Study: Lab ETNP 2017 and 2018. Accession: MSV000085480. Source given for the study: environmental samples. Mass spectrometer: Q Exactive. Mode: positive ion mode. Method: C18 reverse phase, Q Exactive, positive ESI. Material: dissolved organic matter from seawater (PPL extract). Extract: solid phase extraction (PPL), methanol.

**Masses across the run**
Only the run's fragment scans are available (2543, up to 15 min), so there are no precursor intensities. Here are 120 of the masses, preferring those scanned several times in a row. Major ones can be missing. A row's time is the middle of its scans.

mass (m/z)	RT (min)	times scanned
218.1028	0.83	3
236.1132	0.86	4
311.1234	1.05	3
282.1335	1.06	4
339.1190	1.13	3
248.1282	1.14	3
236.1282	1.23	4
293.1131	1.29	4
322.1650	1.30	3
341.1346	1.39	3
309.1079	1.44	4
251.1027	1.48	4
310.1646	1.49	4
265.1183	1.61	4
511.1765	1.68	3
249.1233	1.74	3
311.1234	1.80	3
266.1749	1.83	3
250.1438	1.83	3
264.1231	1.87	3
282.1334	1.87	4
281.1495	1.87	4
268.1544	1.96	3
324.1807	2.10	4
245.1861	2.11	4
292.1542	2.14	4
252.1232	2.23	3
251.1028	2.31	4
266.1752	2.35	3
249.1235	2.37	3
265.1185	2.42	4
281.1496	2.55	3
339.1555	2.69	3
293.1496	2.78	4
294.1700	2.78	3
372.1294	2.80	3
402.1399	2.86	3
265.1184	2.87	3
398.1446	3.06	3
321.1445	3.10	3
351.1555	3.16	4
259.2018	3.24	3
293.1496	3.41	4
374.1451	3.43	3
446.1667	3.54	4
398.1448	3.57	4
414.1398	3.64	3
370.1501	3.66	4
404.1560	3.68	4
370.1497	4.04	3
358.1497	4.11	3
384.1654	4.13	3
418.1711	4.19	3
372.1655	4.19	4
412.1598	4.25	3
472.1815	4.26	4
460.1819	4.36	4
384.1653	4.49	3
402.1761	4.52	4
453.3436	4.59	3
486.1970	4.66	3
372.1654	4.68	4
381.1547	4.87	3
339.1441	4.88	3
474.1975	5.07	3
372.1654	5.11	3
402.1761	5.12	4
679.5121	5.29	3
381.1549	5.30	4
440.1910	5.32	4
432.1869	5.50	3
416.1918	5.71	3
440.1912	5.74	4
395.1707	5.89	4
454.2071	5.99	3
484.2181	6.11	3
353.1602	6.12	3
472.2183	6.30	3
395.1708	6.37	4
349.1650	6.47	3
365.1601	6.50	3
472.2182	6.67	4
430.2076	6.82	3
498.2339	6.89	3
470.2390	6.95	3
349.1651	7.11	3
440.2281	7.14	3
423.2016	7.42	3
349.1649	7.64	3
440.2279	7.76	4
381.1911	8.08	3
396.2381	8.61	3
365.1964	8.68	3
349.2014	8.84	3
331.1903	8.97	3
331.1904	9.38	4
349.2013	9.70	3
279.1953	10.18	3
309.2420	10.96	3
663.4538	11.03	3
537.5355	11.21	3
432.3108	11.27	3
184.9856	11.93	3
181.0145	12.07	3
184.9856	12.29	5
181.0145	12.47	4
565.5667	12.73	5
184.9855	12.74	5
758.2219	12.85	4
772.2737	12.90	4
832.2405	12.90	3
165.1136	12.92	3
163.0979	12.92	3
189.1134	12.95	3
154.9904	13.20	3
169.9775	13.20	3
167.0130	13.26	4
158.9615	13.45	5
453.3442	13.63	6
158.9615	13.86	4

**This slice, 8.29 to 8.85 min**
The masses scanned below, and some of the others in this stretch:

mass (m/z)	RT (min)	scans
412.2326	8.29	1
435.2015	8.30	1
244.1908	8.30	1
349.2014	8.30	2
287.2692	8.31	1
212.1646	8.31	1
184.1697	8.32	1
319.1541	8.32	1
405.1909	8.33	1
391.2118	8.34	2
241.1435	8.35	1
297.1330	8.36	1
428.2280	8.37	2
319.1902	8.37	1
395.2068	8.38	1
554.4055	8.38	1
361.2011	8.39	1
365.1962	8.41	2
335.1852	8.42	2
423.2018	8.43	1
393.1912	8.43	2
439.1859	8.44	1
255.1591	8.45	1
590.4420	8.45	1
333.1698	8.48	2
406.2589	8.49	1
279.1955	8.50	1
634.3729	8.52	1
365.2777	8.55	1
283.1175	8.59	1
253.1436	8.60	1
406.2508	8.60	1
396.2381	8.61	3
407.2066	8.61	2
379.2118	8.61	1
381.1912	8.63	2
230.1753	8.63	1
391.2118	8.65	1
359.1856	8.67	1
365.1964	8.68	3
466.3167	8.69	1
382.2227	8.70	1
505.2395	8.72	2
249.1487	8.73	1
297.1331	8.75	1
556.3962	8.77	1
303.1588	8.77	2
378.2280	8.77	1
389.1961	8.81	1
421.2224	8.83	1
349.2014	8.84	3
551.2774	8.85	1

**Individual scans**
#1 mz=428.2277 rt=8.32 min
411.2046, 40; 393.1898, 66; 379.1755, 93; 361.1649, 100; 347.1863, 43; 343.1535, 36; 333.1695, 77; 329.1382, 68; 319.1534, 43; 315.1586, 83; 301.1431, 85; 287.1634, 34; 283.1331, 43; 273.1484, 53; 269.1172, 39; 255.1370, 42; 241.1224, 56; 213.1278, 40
Likely formula C21H30O8 ([M+NH4]+, ion C21H34NO8+). Confidence 0.95.
Fragment ions: m/z 213.1278 C15H17O+; m/z 283.1331 C18H19O3+; m/z 287.1634 C18H23O3+; m/z 301.1431 C18H21O4+; m/z 315.1586 C19H23O4+; m/z 319.1534 C18H23O5+; m/z 329.1382 C19H21O5+; m/z 333.1695 C19H25O5+; m/z 343.1535 C20H23O5+; m/z 347.1863 C20H27O5+; m/z 361.1649 C20H25O6+; m/z 379.1755 C20H27O7+; m/z 393.1898 C21H29O7+ (loss of H2O + NH3)

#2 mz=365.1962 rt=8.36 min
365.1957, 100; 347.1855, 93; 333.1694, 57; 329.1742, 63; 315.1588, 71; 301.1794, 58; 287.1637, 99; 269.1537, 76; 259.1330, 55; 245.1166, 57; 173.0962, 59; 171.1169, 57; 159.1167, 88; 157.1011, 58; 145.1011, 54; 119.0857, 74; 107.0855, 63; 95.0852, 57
Ion formula C20H29O6+; adduct and structure open. Confidence 1.00.
Fragment ions: m/z 95.0852 C7H11+; m/z 107.0855 C8H11+; m/z 119.0857 C9H11+; m/z 145.1011 C11H13+; m/z 157.1011 C12H13+; m/z 159.1167 C12H15+; m/z 171.1169 C13H15+; m/z 173.0962 C12H13O+; m/z 245.1166 C15H17O3+; m/z 259.1330 C16H19O3+; m/z 269.1537 C18H21O2+; m/z 287.1637 C18H23O3+ (loss of C2H6O3); m/z 301.1794 C19H25O3+ (loss of CH2O2 + H2O); m/z 315.1588 C19H23O4+; m/z 329.1742 C20H25O4+ (loss of 2 H2O); m/z 333.1694 C19H25O5+ (loss of CH4O); m/z 347.1855 C20H27O5+ (loss of H2O); m/z 365.1957 C20H29O6+ (precursor)

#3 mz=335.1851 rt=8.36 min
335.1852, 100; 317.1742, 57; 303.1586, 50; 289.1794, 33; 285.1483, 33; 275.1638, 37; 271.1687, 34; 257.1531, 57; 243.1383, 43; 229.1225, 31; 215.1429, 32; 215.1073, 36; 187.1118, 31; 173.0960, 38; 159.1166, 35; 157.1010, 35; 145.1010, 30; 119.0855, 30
Ion formula C19H27O5+; adduct and structure open. Confidence 1.00.
Fragment ions: m/z 119.0855 C9H11+; m/z 145.1010 C11H13+; m/z 157.1010 C12H13+; m/z 159.1166 C12H15+; m/z 173.0960 C12H13O+; m/z 187.1118 C13H15O+; m/z 215.1073 C14H15O2+; m/z 215.1429 C15H19O+; m/z 229.1225 C15H17O2+; m/z 243.1383 C16H19O2+ (loss of C3H8O3); m/z 257.1531 C17H21O2+ (loss of C2H6O3); m/z 271.1687 C18H23O2+ (loss of CH2O2 + H2O); m/z 275.1638 C17H23O3+ (loss of C2H4O2); m/z 285.1483 C18H21O3+; m/z 289.1794 C18H25O3+ (loss of CH2O2); m/z 303.1586 C18H23O4+ (loss of CH4O); m/z 317.1742 C19H25O4+ (loss of H2O); m/z 335.1852 C19H27O5+ (precursor)

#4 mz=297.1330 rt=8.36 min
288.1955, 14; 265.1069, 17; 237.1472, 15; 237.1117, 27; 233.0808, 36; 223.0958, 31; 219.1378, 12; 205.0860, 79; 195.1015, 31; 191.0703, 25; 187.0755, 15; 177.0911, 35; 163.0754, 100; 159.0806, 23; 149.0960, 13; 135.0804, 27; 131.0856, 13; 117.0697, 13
Likely formula C15H20O6 ([M+H]+, ion C15H21O6+). Confidence 0.86.
Fragment ions: m/z 117.0697 C9H9+; m/z 131.0856 C10H11+; m/z 135.0804 C9H11O+; m/z 149.0960 C10H13O+; m/z 159.0806 C11H11O+; m/z 163.0754 C10H11O2+; m/z 177.0911 C11H13O2+; m/z 187.0755 C12H11O2+; m/z 191.0703 C11H11O3+; m/z 195.1015 C11H15O3+; m/z 205.0860 C12H13O3+ (loss of C3H8O3); m/z 219.1378 C14H19O2+ (loss of CH2O4); m/z 223.0958 C12H15O4+ (loss of C3H6O2); m/z 233.0808 C13H13O4+; m/z 237.1117 C13H17O4+ (loss of C2H4O2); m/z 265.1069 C14H17O5+ (loss of CH4O)

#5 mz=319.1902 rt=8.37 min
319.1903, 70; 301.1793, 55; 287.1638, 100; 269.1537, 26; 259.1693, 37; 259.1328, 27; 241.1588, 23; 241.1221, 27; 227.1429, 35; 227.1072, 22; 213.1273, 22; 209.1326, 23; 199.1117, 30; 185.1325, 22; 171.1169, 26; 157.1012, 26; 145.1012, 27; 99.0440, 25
Ion formula C19H27O4+; adduct and structure open. Confidence 1.00.
Fragment ions: m/z 99.0440 C5H7O2+; m/z 145.1012 C11H13+; m/z 157.1012 C12H13+; m/z 171.1169 C13H15+; m/z 185.1325 C14H17+; m/z 199.1117 C14H15O+; m/z 209.1326 C16H17+; m/z 213.1273 C15H17O+; m/z 227.1429 C16H19O+ (loss of C3H8O3); m/z 241.1221 C16H17O2+; m/z 241.1588 C17H21O+ (loss of C2H6O3); m/z 259.1328 C16H19O3+ (loss of C3H8O); m/z 259.1693 C17H23O2+ (loss of C2H4O2); m/z 269.1537 C18H21O2+; m/z 287.1638 C18H23O3+ (loss of CH4O); m/z 301.1793 C19H25O3+ (loss of H2O); m/z 319.1903 C19H27O4+ (precursor)

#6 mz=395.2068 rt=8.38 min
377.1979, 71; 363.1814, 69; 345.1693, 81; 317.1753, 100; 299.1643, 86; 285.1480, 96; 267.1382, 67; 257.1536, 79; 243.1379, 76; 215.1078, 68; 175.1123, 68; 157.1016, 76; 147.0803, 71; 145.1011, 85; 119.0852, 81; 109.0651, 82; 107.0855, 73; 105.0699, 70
Likely formula C21H30O7 ([M+H]+, ion C21H31O7+). Confidence 0.93.
Fragment ions: m/z 105.0699 C8H9+; m/z 107.0855 C8H11+; m/z 109.0651 C7H9O+; m/z 119.0852 C9H11+; m/z 145.1011 C11H13+; m/z 147.0803 C10H11O+; m/z 157.1016 C12H13+; m/z 175.1123 C12H15O+; m/z 243.1379 C16H19O2+; m/z 257.1536 C17H21O2+; m/z 267.1382 C18H19O2+; m/z 285.1480 C18H21O3+; m/z 299.1643 C19H23O3+; m/z 317.1753 C19H25O4+ (loss of C2H6O3); m/z 345.1693 C20H25O5+; m/z 363.1814 C20H27O6+ (loss of CH4O)

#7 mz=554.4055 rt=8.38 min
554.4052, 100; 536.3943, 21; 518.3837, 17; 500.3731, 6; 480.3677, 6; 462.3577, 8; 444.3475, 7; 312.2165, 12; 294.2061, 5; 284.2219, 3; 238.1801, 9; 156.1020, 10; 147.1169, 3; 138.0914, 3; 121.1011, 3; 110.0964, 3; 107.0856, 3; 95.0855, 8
Likely formula C31H55NO7 ([M+H]+, ion C31H56NO7+). Confidence 0.89.
Fragment ions: m/z 95.0855 C7H11+; m/z 107.0856 C8H11+; m/z 110.0964 C7H12N+; m/z 121.1011 C9H13+; m/z 138.0914 C8H12NO+; m/z 147.1169 C11H15+; m/z 156.1020 C8H14NO2+; m/z 238.1801 C14H24NO2+; m/z 284.2219 C16H30NO3+; m/z 294.2061 C17H28NO3+; m/z 312.2165 C17H30NO4+; m/z 444.3475 C28H46NO3+; m/z 462.3577 C28H48NO4+ (loss of C3H8O3); m/z 480.3677 C28H50NO5+ (loss of C3H6O2); m/z 500.3731 C31H50NO4+ (loss of 3 H2O); m/z 518.3837 C31H52NO5+ (loss of 2 H2O); m/z 536.3943 C31H54NO6+ (loss of H2O); m/z 554.4052 C31H56NO7+ (precursor)

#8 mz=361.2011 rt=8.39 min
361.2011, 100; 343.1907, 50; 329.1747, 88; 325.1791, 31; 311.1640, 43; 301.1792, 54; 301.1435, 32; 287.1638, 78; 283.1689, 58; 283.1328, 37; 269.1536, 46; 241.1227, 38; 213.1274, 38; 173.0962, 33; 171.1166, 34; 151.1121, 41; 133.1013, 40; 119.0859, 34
Ion formula C21H29O5+; adduct and structure open. Confidence 1.00.
Fragment ions: m/z 119.0859 C9H11+; m/z 133.1013 C10H13+; m/z 151.1121 C10H15O+; m/z 171.1166 C13H15+; m/z 173.0962 C12H13O+; m/z 213.1274 C15H17O+; m/z 241.1227 C16H17O2+; m/z 269.1536 C18H21O2+ (loss of C3H8O3); m/z 283.1328 C18H19O3+; m/z 283.1689 C19H23O2+ (loss of C2H6O3); m/z 287.1638 C18H23O3+ (loss of C3H6O2); m/z 301.1435 C18H21O4+ (loss of C3H8O); m/z 301.1792 C19H25O3+ (loss of C2H4O2); m/z 311.1640 C20H23O3+; m/z 325.1791 C21H25O3+ (loss of 2 H2O); m/z 329.1747 C20H25O4+ (loss of CH4O); m/z 343.1907 C21H27O4+ (loss of H2O); m/z 361.2011 C21H29O5+ (precursor)

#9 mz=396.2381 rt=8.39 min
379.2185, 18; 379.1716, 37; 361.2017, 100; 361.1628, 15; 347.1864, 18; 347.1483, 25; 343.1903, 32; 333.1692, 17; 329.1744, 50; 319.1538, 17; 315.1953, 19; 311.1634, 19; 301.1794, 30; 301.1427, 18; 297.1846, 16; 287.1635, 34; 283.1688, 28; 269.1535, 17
Likely formula C21H30O6 ([M+NH4]+, ion C21H34NO6+). Confidence 0.96.
Fragment ions: m/z 269.1535 C18H21O2+; m/z 283.1688 C19H23O2+; m/z 287.1635 C18H23O3+; m/z 297.1846 C20H25O2+; m/z 301.1427 C18H21O4+; m/z 301.1794 C19H25O3+; m/z 311.1634 C20H23O3+; m/z 315.1953 C20H27O3+; m/z 319.1538 C18H23O5+; m/z 329.1744 C20H25O4+; m/z 333.1692 C19H25O5+; m/z 343.1903 C21H27O4+ (loss of 2 H2O + NH3); m/z 347.1864 C20H27O5+; m/z 361.2017 C21H29O5+ (loss of H2O + NH3)

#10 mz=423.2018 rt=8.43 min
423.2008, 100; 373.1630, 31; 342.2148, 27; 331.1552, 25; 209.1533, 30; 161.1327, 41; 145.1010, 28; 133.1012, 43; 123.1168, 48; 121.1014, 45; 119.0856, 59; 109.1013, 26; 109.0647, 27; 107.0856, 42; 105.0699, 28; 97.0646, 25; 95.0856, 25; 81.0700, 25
Likely formula C22H30O8 ([M+H]+, ion C22H31O8+). Confidence 0.91.
Fragment ions: m/z 81.0700 C6H9+; m/z 95.0856 C7H11+; m/z 97.0646 C6H9O+; m/z 105.0699 C8H9+; m/z 107.0856 C8H11+; m/z 109.0647 C7H9O+; m/z 109.1013 C8H13+; m/z 119.0856 C9H11+; m/z 121.1014 C9H13+; m/z 123.1168 C9H15+; m/z 133.1012 C10H13+; m/z 145.1010 C11H13+; m/z 161.1327 C12H17+; m/z 209.1533 C13H21O2+; m/z 331.1552 C19H23O5+ (loss of C3H8O3); m/z 373.1630 C21H25O6+; m/z 423.2008 C22H31O8+ (precursor)

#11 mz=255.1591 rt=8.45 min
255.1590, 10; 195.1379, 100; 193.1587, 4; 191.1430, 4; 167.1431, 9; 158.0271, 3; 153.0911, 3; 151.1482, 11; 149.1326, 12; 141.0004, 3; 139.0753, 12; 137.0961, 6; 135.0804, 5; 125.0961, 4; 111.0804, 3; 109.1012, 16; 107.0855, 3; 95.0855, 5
Ion formula C14H23O4+; adduct and structure open. Confidence 0.99.
Fragment ions: m/z 95.0855 C7H11+; m/z 109.1012 C8H13+; m/z 125.0961 C8H13O+; m/z 135.0804 C9H11O+; m/z 137.0961 C9H13O+; m/z 139.0753 C8H11O2+; m/z 149.1326 C11H17+; m/z 151.1482 C11H19+; m/z 167.1431 C11H19O+ (loss of C3H4O3); m/z 191.1430 C13H19O+ (loss of CH2O2 + H2O); m/z 195.1379 C12H19O2+ (loss of C2H4O2); m/z 255.1590 C14H23O4+ (precursor)

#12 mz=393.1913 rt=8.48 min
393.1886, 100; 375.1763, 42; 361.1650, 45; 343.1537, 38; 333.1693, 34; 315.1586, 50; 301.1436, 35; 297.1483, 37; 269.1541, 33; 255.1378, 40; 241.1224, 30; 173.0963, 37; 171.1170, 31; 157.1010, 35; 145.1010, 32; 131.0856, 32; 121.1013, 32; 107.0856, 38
Likely formula C21H28O7 ([M+H]+, ion C21H29O7+). Confidence 0.76.
Fragment ions: m/z 107.0856 C8H11+; m/z 121.1013 C9H13+; m/z 131.0856 C10H11+; m/z 145.1010 C11H13+; m/z 157.1010 C12H13+; m/z 171.1170 C13H15+; m/z 173.0963 C12H13O+; m/z 241.1224 C16H17O2+; m/z 255.1378 C17H19O2+; m/z 269.1541 C18H21O2+; m/z 297.1483 C19H21O3+; m/z 301.1436 C18H21O4+ (loss of C3H8O3); m/z 315.1586 C19H23O4+ (loss of C2H6O3); m/z 333.1693 C19H25O5+ (loss of C2H4O2); m/z 343.1537 C20H23O5+; m/z 361.1650 C20H25O6+ (loss of CH4O); m/z 393.1886 C21H29O7+ (precursor)

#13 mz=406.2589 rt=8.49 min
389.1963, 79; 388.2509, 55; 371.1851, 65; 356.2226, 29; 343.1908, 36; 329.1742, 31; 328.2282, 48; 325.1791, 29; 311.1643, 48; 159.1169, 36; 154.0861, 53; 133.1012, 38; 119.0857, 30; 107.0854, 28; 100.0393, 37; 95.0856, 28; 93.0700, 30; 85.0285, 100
By mass alone: 159.1169 C12H15+, 154.0861 C8H12NO2+, 133.1012 C10H13+, 119.0857 C9H11+, 107.0854 C8H11+, 100.0393 C4H6NO2+, 95.0856 C7H11+, 93.0700 C7H9+, 85.0285 C4H5O2+.

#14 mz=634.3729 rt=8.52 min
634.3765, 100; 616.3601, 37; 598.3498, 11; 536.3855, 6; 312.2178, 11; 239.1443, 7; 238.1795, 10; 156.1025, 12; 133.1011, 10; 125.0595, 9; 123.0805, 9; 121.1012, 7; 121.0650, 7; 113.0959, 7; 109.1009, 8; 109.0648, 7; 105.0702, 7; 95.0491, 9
Mass differences fit 2 H2O to 598.3498. Formula candidates: C31H57NO10P+, score 0.86; C36H53NNaO7+, score 0.10. The first would be C31H56NO10P as [M+H]+. Assuming C31H57NO10P+: peaks explained: 616.3601 C31H55NO9P+, 598.3498 C31H53NO8P+, 312.2178 C17H30NO4+, 238.1795 C14H24NO2+, 156.1025 C8H14NO2+, 133.1011 C10H13+, 125.0595 C7H9O2+, 123.0805 C8H11O+, 121.1012 C9H13+, 121.0650 C8H9O+, 113.0959 C7H13O+, 109.1009 C8H13+, 109.0648 C7H9O+, 105.0702 C8H9+, 95.0491 C6H7O+.

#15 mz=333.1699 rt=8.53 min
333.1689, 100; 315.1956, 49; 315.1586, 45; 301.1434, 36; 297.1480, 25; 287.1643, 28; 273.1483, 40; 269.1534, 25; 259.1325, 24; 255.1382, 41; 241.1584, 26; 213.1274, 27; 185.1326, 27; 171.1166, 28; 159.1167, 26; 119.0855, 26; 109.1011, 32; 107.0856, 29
Ion formula C19H25O5+; adduct and structure open. Confidence 1.00.
Fragment ions: m/z 107.0856 C8H11+; m/z 109.1011 C8H13+; m/z 119.0855 C9H11+; m/z 159.1167 C12H15+; m/z 171.1166 C13H15+; m/z 185.1326 C14H17+; m/z 213.1274 C15H17O+; m/z 241.1584 C17H21O+ (loss of C2H4O4); m/z 255.1382 C17H19O2+ (loss of C2H6O3); m/z 259.1325 C16H19O3+ (loss of C3H6O2); m/z 269.1534 C18H21O2+ (loss of CH2O2 + H2O); m/z 273.1483 C17H21O3+ (loss of C2H4O2); m/z 287.1643 C18H23O3+ (loss of CH2O2); m/z 297.1480 C19H21O3+ (loss of 2 H2O); m/z 301.1434 C18H21O4+ (loss of CH4O); m/z 315.1586 C19H23O4+ (loss of H2O); m/z 333.1689 C19H25O5+ (precursor)

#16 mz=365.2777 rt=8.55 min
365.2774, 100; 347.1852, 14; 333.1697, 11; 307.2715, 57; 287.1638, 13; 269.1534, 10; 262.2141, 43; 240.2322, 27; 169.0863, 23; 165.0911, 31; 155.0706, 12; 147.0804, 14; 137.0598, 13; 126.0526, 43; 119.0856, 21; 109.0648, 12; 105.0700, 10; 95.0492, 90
[M+Na]+ of C19H38N2O3; a weak lead is Lauramidopropyl betaine, CCCCCCCCCCCC(=O)NCCC[N+](C)(C)CC(=O)[O-] or something close to it. A better scan would help confirm this. Confidence 0.56.
Fragment ions: m/z 95.0492 C6H7O+; m/z 105.0700 C8H9+; m/z 109.0648 C7H9O+; m/z 119.0856 C9H11+; m/z 126.0526 C4H9NNaO2+; m/z 137.0598 C8H9O2+; m/z 147.0804 C10H11O+; m/z 155.0706 C8H11O3+; m/z 165.0911 C10H13O2+; m/z 169.0863 C9H13O3+; m/z 240.2322 C15H30NO+; m/z 262.2141 C15H29NNaO+; m/z 307.2715 C17H36N2NaO+ (loss of C2H2O2); m/z 365.2774 C19H38N2NaO3+ (precursor)

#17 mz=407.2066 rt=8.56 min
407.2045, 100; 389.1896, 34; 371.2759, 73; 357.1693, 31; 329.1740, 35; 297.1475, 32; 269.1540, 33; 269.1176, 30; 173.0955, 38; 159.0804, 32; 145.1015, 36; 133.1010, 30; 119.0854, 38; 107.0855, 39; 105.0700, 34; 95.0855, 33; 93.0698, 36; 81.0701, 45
Likely formula C22H30O7 ([M+H]+, ion C22H31O7+). Confidence 0.82.
Fragment ions: m/z 81.0701 C6H9+; m/z 93.0698 C7H9+; m/z 95.0855 C7H11+; m/z 105.0700 C8H9+; m/z 107.0855 C8H11+; m/z 119.0854 C9H11+; m/z 133.1010 C10H13+; m/z 145.1015 C11H13+; m/z 159.0804 C11H11O+; m/z 173.0955 C12H13O+; m/z 269.1540 C18H21O2+; m/z 297.1475 C19H21O3+; m/z 329.1740 C20H25O4+ (loss of C2H6O3); m/z 357.1693 C21H25O5+; m/z 407.2045 C22H31O7+ (precursor)

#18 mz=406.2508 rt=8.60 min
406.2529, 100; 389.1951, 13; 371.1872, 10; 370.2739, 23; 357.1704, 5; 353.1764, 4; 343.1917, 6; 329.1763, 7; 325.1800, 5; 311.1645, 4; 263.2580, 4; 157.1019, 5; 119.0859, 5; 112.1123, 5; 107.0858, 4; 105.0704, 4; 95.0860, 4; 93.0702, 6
Mass differences fit HCl to 370.2739. By mass alone: 119.0859 C9H11+, 112.1123 C7H14N+, 107.0858 C8H11+, 105.0704 C8H9+, 95.0860 C7H11+, 93.0702 C7H9+.

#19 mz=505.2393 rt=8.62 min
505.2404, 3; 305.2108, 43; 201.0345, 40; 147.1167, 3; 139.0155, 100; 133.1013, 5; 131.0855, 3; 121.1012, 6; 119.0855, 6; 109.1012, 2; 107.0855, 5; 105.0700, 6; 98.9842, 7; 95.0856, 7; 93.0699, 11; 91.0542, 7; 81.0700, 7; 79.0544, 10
By mass alone: 121.1012 C9H13+, 119.0855 C9H11+, 107.0855 C8H11+, 105.0700 C8H9+, 95.0856 C7H11+, 93.0699 C7H9+, 91.0542 C7H7+, 81.0700 C6H9+, 79.0544 C6H7+.

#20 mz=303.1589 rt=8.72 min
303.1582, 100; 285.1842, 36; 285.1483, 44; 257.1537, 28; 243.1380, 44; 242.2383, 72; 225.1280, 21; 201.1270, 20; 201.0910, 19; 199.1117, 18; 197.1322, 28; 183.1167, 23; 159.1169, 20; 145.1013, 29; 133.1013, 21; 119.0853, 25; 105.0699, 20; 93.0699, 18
Ion formula C18H23O4+; adduct and structure open. Confidence 1.00.
Fragment ions: m/z 93.0699 C7H9+; m/z 105.0699 C8H9+; m/z 119.0853 C9H11+; m/z 133.1013 C10H13+; m/z 145.1013 C11H13+; m/z 159.1169 C12H15+; m/z 183.1167 C14H15+; m/z 197.1322 C15H17+; m/z 199.1117 C14H15O+; m/z 201.0910 C13H13O2+; m/z 201.1270 C14H17O+; m/z 225.1280 C16H17O+ (loss of C2H6O3); m/z 243.1380 C16H19O2+ (loss of C2H4O2); m/z 257.1537 C17H21O2+ (loss of CH2O2); m/z 285.1483 C18H21O3+ (loss of H2O); m/z 303.1582 C18H23O4+ (precursor)

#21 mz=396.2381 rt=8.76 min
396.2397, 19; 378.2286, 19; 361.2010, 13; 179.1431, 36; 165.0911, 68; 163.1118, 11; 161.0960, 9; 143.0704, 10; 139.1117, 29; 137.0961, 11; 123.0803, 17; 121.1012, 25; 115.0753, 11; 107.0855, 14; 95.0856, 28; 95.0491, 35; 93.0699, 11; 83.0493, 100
Ion formula C21H34NO6+; adduct and structure open. Confidence 1.00.
Fragment ions: m/z 83.0493 C5H7O+; m/z 93.0699 C7H9+; m/z 95.0491 C6H7O+; m/z 95.0856 C7H11+; m/z 107.0855 C8H11+; m/z 115.0753 C6H11O2+; m/z 121.1012 C9H13+; m/z 123.0803 C8H11O+; m/z 137.0961 C9H13O+; m/z 139.1117 C9H15O+; m/z 143.0704 C7H11O3+; m/z 161.0960 C11H13O+; m/z 163.1118 C11H15O+; m/z 165.0911 C10H13O2+; m/z 179.1431 C12H19O+; m/z 361.2010 C21H29O5+ (loss of H2O + NH3); m/z 378.2286 C21H32NO5+ (loss of H2O); m/z 396.2397 C21H34NO6+ (precursor)

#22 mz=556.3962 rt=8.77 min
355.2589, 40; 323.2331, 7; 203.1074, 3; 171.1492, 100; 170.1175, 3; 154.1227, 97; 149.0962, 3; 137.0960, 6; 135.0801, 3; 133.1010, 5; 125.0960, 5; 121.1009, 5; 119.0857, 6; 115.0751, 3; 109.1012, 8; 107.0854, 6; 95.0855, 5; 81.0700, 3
By mass alone: 171.1492 C9H19N2O+, 154.1227 C9H16NO+, 137.0960 C9H13O+, 125.0960 C8H13O+, 121.1009 C9H13+, 119.0857 C9H11+, 109.1012 C8H13+, 107.0854 C8H11+, 95.0855 C7H11+. Formula candidates: C29H54N3O7+, score 0.47.

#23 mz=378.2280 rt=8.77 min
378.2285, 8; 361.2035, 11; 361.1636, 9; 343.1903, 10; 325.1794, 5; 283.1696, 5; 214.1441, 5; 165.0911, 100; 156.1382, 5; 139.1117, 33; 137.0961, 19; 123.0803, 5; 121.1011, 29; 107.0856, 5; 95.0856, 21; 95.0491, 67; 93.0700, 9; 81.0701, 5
Ion formula C21H32NO5+; adduct and structure open. Confidence 1.00.
Fragment ions: m/z 81.0701 C6H9+; m/z 93.0700 C7H9+; m/z 95.0491 C6H7O+; m/z 95.0856 C7H11+; m/z 107.0856 C8H11+; m/z 121.1011 C9H13+; m/z 123.0803 C8H11O+; m/z 137.0961 C9H13O+; m/z 139.1117 C9H15O+; m/z 156.1382 C9H18NO+; m/z 165.0911 C10H13O2+; m/z 214.1441 C11H20NO3+; m/z 283.1696 C19H23O2+; m/z 325.1794 C21H25O3+ (loss of 2 H2O + NH3); m/z 343.1903 C21H27O4+ (loss of H2O + NH3); m/z 378.2285 C21H32NO5+ (precursor)

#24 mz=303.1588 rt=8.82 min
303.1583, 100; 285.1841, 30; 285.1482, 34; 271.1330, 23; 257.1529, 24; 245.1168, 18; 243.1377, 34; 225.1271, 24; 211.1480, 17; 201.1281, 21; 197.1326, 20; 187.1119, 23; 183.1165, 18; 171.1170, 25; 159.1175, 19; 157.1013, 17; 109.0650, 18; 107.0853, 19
Ion formula C18H23O4+; adduct and structure open. Confidence 1.00.
Fragment ions: m/z 107.0853 C8H11+; m/z 109.0650 C7H9O+; m/z 157.1013 C12H13+; m/z 159.1175 C12H15+; m/z 171.1170 C13H15+; m/z 183.1165 C14H15+; m/z 187.1119 C13H15O+; m/z 197.1326 C15H17+; m/z 201.1281 C14H17O+; m/z 211.1480 C16H19+ (loss of C2H4O4); m/z 225.1271 C16H17O+ (loss of C2H6O3); m/z 243.1377 C16H19O2+ (loss of C2H4O2); m/z 245.1168 C15H17O3+ (loss of C3H6O); m/z 257.1529 C17H21O2+ (loss of CH2O2); m/z 271.1330 C17H19O3+ (loss of CH4O); m/z 285.1482 C18H21O3+ (loss of H2O); m/z 303.1583 C18H23O4+ (precursor)

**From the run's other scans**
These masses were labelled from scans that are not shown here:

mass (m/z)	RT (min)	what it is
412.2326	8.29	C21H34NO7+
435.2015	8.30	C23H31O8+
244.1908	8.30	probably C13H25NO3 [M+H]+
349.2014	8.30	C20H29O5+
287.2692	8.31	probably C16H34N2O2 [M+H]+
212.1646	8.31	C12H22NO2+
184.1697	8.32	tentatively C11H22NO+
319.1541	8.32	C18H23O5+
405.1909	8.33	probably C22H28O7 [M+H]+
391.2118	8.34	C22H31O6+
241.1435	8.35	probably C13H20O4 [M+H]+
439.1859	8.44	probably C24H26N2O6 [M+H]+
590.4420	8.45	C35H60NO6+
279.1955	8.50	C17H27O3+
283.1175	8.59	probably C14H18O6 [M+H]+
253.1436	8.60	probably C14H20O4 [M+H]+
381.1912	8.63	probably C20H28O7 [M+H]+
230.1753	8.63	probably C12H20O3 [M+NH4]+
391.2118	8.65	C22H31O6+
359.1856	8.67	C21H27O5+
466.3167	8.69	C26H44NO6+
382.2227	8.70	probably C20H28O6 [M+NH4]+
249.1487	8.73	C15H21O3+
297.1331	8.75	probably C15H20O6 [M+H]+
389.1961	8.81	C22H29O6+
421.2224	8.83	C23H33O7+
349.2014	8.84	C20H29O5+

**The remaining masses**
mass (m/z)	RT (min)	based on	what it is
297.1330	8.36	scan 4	probably C15H20O6 [M+H]+
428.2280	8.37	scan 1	probably C21H30O8 [M+NH4]+
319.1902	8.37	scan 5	C19H27O4+
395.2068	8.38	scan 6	probably C21H30O7 [M+H]+
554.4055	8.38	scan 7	probably C31H55NO7 [M+H]+
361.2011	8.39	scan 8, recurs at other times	C21H29O5+ (perhaps background, or a peak's tail)
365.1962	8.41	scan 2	C20H29O6+
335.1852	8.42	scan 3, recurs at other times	C19H27O5+ (perhaps background, or a peak's tail)
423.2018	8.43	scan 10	probably C22H30O8 [M+H]+
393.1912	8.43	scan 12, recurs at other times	probably C21H28O7 [M+H]+ (perhaps background, or a peak's tail)
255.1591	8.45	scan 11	C14H23O4+
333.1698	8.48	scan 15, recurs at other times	C19H25O5+ (perhaps background, or a peak's tail)
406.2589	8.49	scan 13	unknown
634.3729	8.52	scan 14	unknown
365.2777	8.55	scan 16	tentatively Lauramidopropyl betaine or an isomer, C19H38N2O3 [M+Na]+, usually a lab contaminant
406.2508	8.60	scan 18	unknown
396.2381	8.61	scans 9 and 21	probably C21H30O6 [M+NH4]+
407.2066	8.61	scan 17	probably C22H30O7 [M+H]+
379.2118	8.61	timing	probably [M+H]+ of the molecule that gives 396.2381 (C21H30O6)
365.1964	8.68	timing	probably [M+H]+ of the molecule that gives 382.2227 (C20H28O6)
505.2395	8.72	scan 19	unknown
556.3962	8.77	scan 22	unknown
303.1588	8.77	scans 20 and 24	C18H23O4+
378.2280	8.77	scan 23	C21H32NO5+
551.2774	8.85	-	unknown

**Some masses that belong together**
- At 8.61 min, 2 masses probably come from one molecule, C21H30O6: 396.2381 [M+NH4]+ and 379.2118 [M+H]+.
- At 8.70 min, 2 masses probably come from one molecule, C20H28O6: 382.2227 [M+NH4]+ and 365.1964 [M+H]+.